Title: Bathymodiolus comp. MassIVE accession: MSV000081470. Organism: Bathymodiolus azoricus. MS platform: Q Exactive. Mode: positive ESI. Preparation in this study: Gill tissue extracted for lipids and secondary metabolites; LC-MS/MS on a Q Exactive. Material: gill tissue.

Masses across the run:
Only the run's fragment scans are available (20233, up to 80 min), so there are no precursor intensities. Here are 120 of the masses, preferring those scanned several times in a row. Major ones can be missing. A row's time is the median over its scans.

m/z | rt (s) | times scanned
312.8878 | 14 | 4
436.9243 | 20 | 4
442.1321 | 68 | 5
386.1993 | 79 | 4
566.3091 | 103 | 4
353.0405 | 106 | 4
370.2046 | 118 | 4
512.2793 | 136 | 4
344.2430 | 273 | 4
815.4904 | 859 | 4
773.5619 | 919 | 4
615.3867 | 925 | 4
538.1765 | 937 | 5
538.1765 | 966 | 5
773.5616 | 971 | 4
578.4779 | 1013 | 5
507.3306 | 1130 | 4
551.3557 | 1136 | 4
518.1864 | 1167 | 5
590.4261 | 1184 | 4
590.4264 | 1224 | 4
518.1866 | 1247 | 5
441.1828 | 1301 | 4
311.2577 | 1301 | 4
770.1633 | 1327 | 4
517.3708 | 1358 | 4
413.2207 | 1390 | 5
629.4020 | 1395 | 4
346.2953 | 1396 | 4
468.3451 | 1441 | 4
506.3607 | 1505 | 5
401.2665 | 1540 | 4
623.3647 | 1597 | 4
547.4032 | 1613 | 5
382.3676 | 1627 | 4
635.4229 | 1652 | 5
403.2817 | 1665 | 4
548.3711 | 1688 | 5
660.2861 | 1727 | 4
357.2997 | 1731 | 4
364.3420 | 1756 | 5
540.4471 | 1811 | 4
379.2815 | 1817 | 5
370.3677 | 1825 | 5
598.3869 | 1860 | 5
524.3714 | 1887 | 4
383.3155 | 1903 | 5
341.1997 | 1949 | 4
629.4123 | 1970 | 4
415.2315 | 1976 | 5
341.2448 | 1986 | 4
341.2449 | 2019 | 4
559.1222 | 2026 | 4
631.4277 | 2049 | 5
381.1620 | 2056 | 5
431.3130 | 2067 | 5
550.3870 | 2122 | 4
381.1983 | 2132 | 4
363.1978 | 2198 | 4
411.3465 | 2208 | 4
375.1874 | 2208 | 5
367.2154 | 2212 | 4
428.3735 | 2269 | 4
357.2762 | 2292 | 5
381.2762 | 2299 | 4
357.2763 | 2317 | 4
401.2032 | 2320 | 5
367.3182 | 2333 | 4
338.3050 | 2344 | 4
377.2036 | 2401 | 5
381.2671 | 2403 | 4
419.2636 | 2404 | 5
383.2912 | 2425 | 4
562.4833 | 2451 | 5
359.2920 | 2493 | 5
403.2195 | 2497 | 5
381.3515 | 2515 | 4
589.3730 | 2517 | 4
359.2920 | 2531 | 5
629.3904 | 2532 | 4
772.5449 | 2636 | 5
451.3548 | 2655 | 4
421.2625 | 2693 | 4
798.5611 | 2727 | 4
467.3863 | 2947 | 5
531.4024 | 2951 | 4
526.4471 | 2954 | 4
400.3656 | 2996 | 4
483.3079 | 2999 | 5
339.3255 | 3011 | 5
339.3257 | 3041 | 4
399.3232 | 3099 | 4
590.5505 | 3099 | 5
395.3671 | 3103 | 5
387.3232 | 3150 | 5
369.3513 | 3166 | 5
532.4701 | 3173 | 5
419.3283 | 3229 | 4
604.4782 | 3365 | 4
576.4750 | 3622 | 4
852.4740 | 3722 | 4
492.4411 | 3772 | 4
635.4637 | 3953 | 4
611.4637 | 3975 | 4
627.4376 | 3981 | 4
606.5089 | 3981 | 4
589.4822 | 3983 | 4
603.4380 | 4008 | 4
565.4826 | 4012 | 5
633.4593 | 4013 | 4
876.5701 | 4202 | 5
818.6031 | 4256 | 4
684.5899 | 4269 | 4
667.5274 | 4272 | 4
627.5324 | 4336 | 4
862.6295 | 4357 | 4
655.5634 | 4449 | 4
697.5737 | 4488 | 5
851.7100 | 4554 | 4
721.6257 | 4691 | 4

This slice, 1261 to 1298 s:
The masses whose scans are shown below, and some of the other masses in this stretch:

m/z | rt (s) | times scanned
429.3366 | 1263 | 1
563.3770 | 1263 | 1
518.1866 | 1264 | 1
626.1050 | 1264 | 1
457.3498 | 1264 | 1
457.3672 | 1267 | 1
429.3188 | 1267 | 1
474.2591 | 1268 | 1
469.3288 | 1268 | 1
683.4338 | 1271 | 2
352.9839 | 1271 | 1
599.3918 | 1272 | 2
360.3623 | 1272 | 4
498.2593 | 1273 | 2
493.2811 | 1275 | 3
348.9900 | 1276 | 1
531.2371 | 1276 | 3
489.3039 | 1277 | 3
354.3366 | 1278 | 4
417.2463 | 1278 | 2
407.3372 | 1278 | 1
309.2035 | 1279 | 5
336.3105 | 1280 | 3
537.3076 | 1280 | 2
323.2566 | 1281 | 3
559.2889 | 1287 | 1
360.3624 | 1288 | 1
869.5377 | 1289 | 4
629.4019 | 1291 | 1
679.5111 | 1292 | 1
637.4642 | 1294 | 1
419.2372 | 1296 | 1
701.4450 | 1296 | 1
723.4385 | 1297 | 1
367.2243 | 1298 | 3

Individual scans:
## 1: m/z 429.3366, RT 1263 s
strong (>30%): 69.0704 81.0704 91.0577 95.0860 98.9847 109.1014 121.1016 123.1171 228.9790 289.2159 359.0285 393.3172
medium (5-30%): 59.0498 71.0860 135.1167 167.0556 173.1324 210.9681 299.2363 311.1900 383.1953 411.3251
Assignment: Ion C28H45O3+, likely [M+H]+ of C28H44O3; structure open.
Assigned peaks: 393.3172 C28H41O+ loss of 2 H2O; 173.1324 C13H17+; 135.1167 C10H15+; 123.1171 C9H15+; 121.1016 C9H13+; 109.1014 C8H13+; 95.0860 C7H11+; 81.0704 C6H9+; 71.0860 C5H11+; 69.0704 C5H9+; 59.0498 C3H7O+
Candidates for C28H44O3 [M+H]+, with the chance of each: 10% 1alpha,25-dihydroxyvitamin D2, C=C1C(=CC=C2CCCC3(C)C2CCC3C(C)C=CC(C)C(C)(C)O)CC(O)CC1O; 4% C=C1CCC(O)CC1=CC=C1CCCC2(C)C1CCC2C(C)C=CC(C)(O)C(C)(C)O; 3% C=C1C(=CC=C2CCCC3(C)C2CCC3C(C)C=CCCC(C)(C)O)CC(O)CC1O; 83% not listed

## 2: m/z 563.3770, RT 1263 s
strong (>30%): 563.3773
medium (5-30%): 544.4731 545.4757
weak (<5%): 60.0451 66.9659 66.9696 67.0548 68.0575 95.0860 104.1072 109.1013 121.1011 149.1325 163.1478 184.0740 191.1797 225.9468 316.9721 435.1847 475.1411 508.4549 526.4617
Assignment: Composition C27H56NaO10+; not identified further. This ion alone may not settle the call.

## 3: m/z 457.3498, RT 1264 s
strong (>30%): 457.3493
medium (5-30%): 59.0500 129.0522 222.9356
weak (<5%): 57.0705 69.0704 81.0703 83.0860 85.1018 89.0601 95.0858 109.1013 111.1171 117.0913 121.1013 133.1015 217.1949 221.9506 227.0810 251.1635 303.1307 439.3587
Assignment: By mass alone: 133.1015 C10H13+, 121.1013 C9H13+, 117.0913 C6H13O2+, 111.1171 C8H15+, 109.1013 C8H13+, 95.0858 C7H11+, 89.0601 C4H9O2+, 85.1018 C6H13+, 83.0860 C6H11+, 81.0703 C6H9+, 69.0704 C5H9+, 57.0705 C4H9+. No confident formula. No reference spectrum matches.

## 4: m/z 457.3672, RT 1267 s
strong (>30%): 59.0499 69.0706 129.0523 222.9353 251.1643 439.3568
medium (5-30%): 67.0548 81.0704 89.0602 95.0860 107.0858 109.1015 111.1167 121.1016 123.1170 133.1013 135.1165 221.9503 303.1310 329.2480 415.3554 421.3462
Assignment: Ion C30H49O3+, likely [M+H]+ of C30H48O3; structure open.
Assigned peaks: 439.3568 C30H47O2+ loss of H2O; 421.3462 C30H45O+ loss of 2 H2O; 329.2480 C22H33O2+; 251.1643 C15H23O3+; 135.1165 C10H15+; 133.1013 C10H13+; 123.1170 C9H15+; 121.1016 C9H13+; 111.1167 C8H15+; 109.1015 C8H13+; 107.0858 C8H11+; 95.0860 C7H11+; 81.0704 C6H9+; 69.0706 C5H9+; 67.0548 C5H7+; 59.0499 C3H7O+

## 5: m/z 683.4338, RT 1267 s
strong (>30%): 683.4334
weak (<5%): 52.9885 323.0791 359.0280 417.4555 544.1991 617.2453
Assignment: Ion formula probably C35H64NaO11+. This ion alone may not settle the call.

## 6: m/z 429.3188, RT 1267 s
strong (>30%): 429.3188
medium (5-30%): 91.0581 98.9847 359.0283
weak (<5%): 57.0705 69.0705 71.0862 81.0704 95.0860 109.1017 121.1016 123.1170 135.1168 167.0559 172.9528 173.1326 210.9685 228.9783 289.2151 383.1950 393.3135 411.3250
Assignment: Ion formula probably C22H46NaO6+. This ion alone may not settle the call.
Assigned peaks: 429.3188 C22H46NaO6+ (precursor); 173.1326 C13H17+; 167.0559 C5H11O6+; 135.1168 C10H15+; 123.1170 C9H15+; 121.1016 C9H13+; 109.1017 C8H13+; 95.0860 C7H11+; 81.0704 C6H9+; 71.0862 C5H11+; 69.0705 C5H9+; 57.0705 C4H9+

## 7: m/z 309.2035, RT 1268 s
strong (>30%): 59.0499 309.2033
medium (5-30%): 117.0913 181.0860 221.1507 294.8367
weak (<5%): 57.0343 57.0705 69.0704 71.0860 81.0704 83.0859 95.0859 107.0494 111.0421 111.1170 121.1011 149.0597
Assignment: [M+Na]+ of C16H30O4; best candidate, uncertain: 2,2,4-Trimethyl-1,3-pentadienol diisobutyrate, CC(C)C(=O)OCC(C)(C)C(OC(=O)C(C)C)C(C)C.
Assigned peaks: 309.2033 C16H30NaO4+ (precursor); 117.0913 C6H13O2+; 111.1170 C8H15+; 111.0421 C4H8NaO2+; 107.0494 C7H7O+; 81.0704 C6H9+; 59.0499 C3H7O+; 57.0705 C4H9+; 57.0343 C3H5O+
Candidates for C16H30O4 [M+Na]+, with the chance of each: 52% 2,2,4-Trimethyl-1,3-pentadienol diisobutyrate, CC(C)C(=O)OCC(C)(C)C(OC(=O)C(C)C)C(C)C; 48% not listed

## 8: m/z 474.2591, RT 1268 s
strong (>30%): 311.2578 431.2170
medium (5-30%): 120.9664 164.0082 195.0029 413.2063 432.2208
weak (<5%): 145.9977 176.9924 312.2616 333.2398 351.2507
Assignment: Tentatively the lipid LPE 16:1 (C21H42NO7P, [M+Na]+).
Assigned peaks: 431.2170 C19H37NaO7P+ loss of C2H5N; 413.2063 C19H35NaO6P+ loss of C2H7NO; 311.2578 C19H35O3+; 195.0029 C3H9NaO6P+; 164.0082 C2H8NNaO4P+; 145.9977 C2H6NNaO3P+

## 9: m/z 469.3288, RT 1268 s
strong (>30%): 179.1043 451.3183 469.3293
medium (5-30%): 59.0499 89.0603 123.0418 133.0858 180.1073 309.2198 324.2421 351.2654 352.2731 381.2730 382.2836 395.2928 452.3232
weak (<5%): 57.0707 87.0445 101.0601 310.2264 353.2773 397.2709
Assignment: Ion formula probably C28H46NaO4+.
Assigned peaks: 469.3293 C28H46NaO4+ (precursor); 451.3183 C28H44NaO3+ loss of H2O; 395.2928 C25H40NaO2+ loss of C3H6O2; 309.2198 C20H30NaO+; 179.1043 C9H16NaO2+; 123.0418 C5H8NaO2+; 101.0601 C5H9O2+; 59.0499 C3H7O+

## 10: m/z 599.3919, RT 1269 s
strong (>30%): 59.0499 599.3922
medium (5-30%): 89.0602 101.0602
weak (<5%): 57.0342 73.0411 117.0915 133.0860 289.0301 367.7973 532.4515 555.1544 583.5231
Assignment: By mass alone: 133.0860 C6H13O3+, 117.0915 C6H13O2+, 101.0602 C5H9O2+, 89.0602 C4H9O2+, 57.0342 C3H5O+. No confident formula. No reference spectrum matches.

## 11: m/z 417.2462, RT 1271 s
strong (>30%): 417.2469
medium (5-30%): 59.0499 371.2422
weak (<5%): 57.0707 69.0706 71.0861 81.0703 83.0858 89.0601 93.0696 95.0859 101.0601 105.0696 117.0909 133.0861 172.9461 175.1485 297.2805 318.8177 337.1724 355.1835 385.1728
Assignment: Neutral losses: CH2O2 to 371.2422. By mass alone: 133.0861 C6H13O3+, 105.0696 C8H9+, 101.0601 C5H9O2+, 95.0859 C7H11+, 93.0696 C7H9+, 89.0601 C4H9O2+, 83.0858 C6H11+, 81.0703 C6H9+, 71.0861 C5H11+, 69.0706 C5H9+. No confident formula. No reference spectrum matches.

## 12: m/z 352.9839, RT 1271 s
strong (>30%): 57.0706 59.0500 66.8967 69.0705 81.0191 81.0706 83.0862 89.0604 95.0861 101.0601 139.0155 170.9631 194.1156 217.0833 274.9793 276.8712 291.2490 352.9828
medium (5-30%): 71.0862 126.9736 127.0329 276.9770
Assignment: By mass alone: 101.0601 C5H9O2+, 95.0861 C7H11+, 89.0604 C4H9O2+, 83.0862 C6H11+, 81.0706 C6H9+, 71.0862 C5H11+, 69.0705 C5H9+, 57.0706 C4H9+. No confident formula. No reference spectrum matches.

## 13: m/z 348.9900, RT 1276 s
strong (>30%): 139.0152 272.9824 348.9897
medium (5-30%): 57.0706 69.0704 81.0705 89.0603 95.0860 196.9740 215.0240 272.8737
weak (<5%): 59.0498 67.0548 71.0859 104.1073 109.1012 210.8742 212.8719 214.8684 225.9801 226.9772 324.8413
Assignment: [M+Na]+ of C9H18Cl3O4P; probably Tris(1-chloro-2-propyl)phosphate, CC(CCl)OP(=O)(OC(C)CCl)OC(C)CCl or a near isomer. Likely class: Organic phosphoric acids and derivatives.
Assigned peaks: 348.9897 C9H18Cl3NaO4P+ (precursor); 109.1012 C8H13+; 95.0860 C7H11+; 81.0705 C6H9+; 69.0704 C5H9+; 57.0706 C4H9+
Candidates for C9H18Cl3O4P [M+Na]+, with the chance of each: 25% Tris(1-chloro-2-propyl)phosphate, CC(CCl)OP(=O)(OC(C)CCl)OC(C)CCl; 6% bis(1-chloropropan-2-yl) 2-chloropropyl phosphate, CC(Cl)COP(=O)(OC(C)CCl)OC(C)CCl; 6% Tris(2-chloropropyl) phosphate, CC(Cl)COP(=O)(OCC(C)Cl)OCC(C)Cl; 5% Tris(3-chloropropyl) phosphate, O=P(OCCCCl)(OCCCCl)OCCCCl; 58% not listed

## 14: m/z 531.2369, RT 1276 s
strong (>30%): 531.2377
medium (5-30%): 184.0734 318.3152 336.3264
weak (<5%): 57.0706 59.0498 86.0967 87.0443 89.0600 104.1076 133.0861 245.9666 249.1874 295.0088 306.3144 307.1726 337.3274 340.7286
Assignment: By mass alone: 133.0861 C6H13O3+, 104.1076 C5H14NO+, 89.0600 C4H9O2+, 87.0443 C4H7O2+, 86.0967 C5H12N+, 59.0498 C3H7O+, 57.0706 C4H9+. No confident formula. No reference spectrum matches.

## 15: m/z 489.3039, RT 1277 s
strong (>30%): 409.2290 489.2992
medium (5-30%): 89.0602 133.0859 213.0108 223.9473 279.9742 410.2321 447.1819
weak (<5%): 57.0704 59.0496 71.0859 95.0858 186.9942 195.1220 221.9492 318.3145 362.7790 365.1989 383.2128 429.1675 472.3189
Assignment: By mass alone: 133.0859 C6H13O3+, 89.0602 C4H9O2+, 71.0859 C5H11+, 59.0496 C3H7O+, 57.0704 C4H9+. No confident formula. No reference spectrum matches.

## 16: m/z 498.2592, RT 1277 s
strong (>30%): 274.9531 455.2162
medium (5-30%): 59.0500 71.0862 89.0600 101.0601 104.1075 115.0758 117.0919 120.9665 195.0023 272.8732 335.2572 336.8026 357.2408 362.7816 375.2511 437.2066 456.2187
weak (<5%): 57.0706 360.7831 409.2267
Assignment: Composition C23H42NNaO7P+; not identified further.

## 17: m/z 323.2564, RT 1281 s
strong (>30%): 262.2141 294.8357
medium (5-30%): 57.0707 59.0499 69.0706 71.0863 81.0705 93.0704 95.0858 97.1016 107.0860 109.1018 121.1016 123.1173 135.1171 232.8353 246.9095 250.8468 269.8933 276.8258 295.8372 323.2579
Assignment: By mass alone: 135.1171 C10H15+, 123.1173 C9H15+, 121.1016 C9H13+, 109.1018 C8H13+, 107.0860 C8H11+, 97.1016 C7H13+, 95.0858 C7H11+, 93.0704 C7H9+, 81.0705 C6H9+, 71.0863 C5H11+, 69.0706 C5H9+. No confident formula. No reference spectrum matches.

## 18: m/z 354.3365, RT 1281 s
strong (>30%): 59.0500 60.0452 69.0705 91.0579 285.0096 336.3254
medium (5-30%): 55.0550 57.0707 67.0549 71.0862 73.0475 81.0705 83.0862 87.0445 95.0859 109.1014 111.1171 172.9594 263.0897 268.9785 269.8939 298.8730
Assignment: Composition C22H44NO2+; not identified further.
Assigned peaks: 111.1171 C8H15+; 109.1014 C8H13+; 95.0859 C7H11+; 87.0445 C4H7O2+; 83.0862 C6H11+; 81.0705 C6H9+; 71.0862 C5H11+; 69.0705 C5H9+; 67.0549 C5H7+; 60.0452 C2H6NO+; 59.0500 C3H7O+; 57.0707 C4H9+; 55.0550 C4H7+

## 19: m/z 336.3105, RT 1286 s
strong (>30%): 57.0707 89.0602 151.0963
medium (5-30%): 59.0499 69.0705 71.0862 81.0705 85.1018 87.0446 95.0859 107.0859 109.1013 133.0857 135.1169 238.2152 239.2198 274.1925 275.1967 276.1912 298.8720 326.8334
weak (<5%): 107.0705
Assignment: [M+NH4]+ of C18H38O4; probably Triethylene Glycol Monododecyl Ether, CCCCCCCCCCCCOCCOCCOCCO or a near isomer. Likely class: Organooxygen compounds.
Assigned peaks: 151.0963 C6H15O4+; 135.1169 C10H15+; 109.1013 C8H13+; 107.0859 C8H11+; 107.0705 C4H11O3+; 95.0859 C7H11+; 87.0446 C4H7O2+; 85.1018 C6H13+; 81.0705 C6H9+; 71.0862 C5H11+; 69.0705 C5H9+; 59.0499 C3H7O+; 57.0707 C4H9+

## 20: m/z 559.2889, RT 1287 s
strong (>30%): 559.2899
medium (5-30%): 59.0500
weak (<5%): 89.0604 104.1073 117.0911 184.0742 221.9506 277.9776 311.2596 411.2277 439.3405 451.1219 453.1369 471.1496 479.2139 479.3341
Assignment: Neutral losses: SO3 to 479.3341. By mass alone: 117.0911 C6H13O2+, 104.1073 C5H14NO+, 89.0604 C4H9O2+. No confident formula. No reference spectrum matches.

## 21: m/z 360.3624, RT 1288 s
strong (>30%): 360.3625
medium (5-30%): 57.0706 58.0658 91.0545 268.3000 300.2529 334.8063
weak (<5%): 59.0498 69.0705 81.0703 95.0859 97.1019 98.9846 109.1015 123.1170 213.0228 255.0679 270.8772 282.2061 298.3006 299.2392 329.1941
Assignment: [M]+ of C25H46N; probably Cetalkonium, CCCCCCCCCCCCCCCC[N+](C)(C)Cc1ccccc1 or a near isomer. Likely class: Benzene and substituted derivatives.
Assigned peaks: 360.3625 C25H46N+ (precursor); 268.3000 C18H38N+ loss of C7H8; 123.1170 C9H15+; 109.1015 C8H13+; 97.1019 C7H13+; 95.0859 C7H11+; 91.0545 C7H7+; 81.0703 C6H9+; 69.0705 C5H9+; 58.0658 C3H8N+; 57.0706 C4H9+

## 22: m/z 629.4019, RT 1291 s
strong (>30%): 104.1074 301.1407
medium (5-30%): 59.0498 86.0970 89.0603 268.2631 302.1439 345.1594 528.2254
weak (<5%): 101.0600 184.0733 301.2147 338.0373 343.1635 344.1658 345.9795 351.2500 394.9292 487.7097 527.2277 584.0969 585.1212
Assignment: By mass alone: 104.1074 C5H14NO+, 89.0603 C4H9O2+, 86.0970 C5H12N+, 59.0498 C3H7O+. No confident formula. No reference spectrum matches.

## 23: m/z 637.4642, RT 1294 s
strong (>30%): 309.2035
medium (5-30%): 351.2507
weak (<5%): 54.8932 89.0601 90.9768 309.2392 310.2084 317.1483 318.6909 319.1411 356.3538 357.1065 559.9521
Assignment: No confident formula. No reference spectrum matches.

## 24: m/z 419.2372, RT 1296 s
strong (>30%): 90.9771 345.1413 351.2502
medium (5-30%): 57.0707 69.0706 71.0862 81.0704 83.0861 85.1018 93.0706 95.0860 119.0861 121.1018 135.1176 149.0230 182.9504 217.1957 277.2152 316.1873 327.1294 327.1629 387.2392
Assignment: By mass alone: 135.1176 C10H15+, 121.1018 C9H13+, 119.0861 C9H11+, 95.0860 C7H11+, 93.0706 C7H9+, 85.1018 C6H13+, 83.0861 C6H11+, 81.0704 C6H9+, 71.0862 C5H11+, 69.0706 C5H9+. No confident formula. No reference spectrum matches.

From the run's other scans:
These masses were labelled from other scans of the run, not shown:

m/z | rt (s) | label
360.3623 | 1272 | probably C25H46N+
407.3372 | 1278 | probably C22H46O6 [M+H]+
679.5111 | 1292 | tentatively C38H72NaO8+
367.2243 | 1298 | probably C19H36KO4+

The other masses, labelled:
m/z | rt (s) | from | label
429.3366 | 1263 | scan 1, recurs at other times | probably C28H44O3 [M+H]+ (perhaps background, or a peak's tail)
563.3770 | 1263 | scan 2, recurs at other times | probably C27H56NaO10+ (perhaps background, or a peak's tail)
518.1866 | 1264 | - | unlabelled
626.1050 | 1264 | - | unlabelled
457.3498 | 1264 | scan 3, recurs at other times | unlabelled (perhaps background, or a peak's tail)
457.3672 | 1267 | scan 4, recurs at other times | probably C30H48O3 [M+H]+ (perhaps background, or a peak's tail)
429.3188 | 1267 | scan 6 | tentatively C22H46NaO6+
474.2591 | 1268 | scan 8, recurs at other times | tentatively LPE 16:1, C21H42NO7P [M+Na]+ (perhaps background, or a peak's tail)
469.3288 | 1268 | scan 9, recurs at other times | tentatively C28H46NaO4+ (perhaps background, or a peak's tail)
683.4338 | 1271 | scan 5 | tentatively C35H64NaO11+
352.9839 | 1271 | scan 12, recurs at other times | unlabelled (perhaps background, or a peak's tail)
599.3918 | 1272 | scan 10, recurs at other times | unlabelled (perhaps background, or a peak's tail)
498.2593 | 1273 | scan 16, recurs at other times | probably C23H42NNaO7P+ (perhaps background, or a peak's tail)
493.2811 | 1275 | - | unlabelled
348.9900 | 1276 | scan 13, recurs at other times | likely Tris(1-chloro-2-propyl)phosphate or an isomer, C9H18Cl3O4P [M+Na]+, usually a lab contaminant (perhaps background, or a peak's tail)
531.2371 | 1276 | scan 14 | unlabelled
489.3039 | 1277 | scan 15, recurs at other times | unlabelled (perhaps background, or a peak's tail)
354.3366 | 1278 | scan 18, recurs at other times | C22H44NO2+ (perhaps background, or a peak's tail)
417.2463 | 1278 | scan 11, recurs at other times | unlabelled (perhaps background, or a peak's tail)
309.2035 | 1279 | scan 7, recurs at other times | tentatively 2,2,4-Trimethyl-1,3-pentadienol diisobutyrate, C16H30O4 [M+Na]+, usually a lab contaminant (perhaps background, or a peak's tail)
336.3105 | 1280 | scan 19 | likely Triethylene Glycol Monododecyl Ether or an isomer, C18H38O4 [M+NH4]+, usually a lab contaminant
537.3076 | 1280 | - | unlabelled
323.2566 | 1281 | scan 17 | unlabelled
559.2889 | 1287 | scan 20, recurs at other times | unlabelled (perhaps background, or a peak's tail)
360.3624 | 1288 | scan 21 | likely Cetalkonium or an isomer, C25H46N [M]+, usually a lab contaminant
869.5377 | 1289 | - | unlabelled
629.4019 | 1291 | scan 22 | unlabelled
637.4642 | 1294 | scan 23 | unlabelled
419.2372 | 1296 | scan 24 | unlabelled
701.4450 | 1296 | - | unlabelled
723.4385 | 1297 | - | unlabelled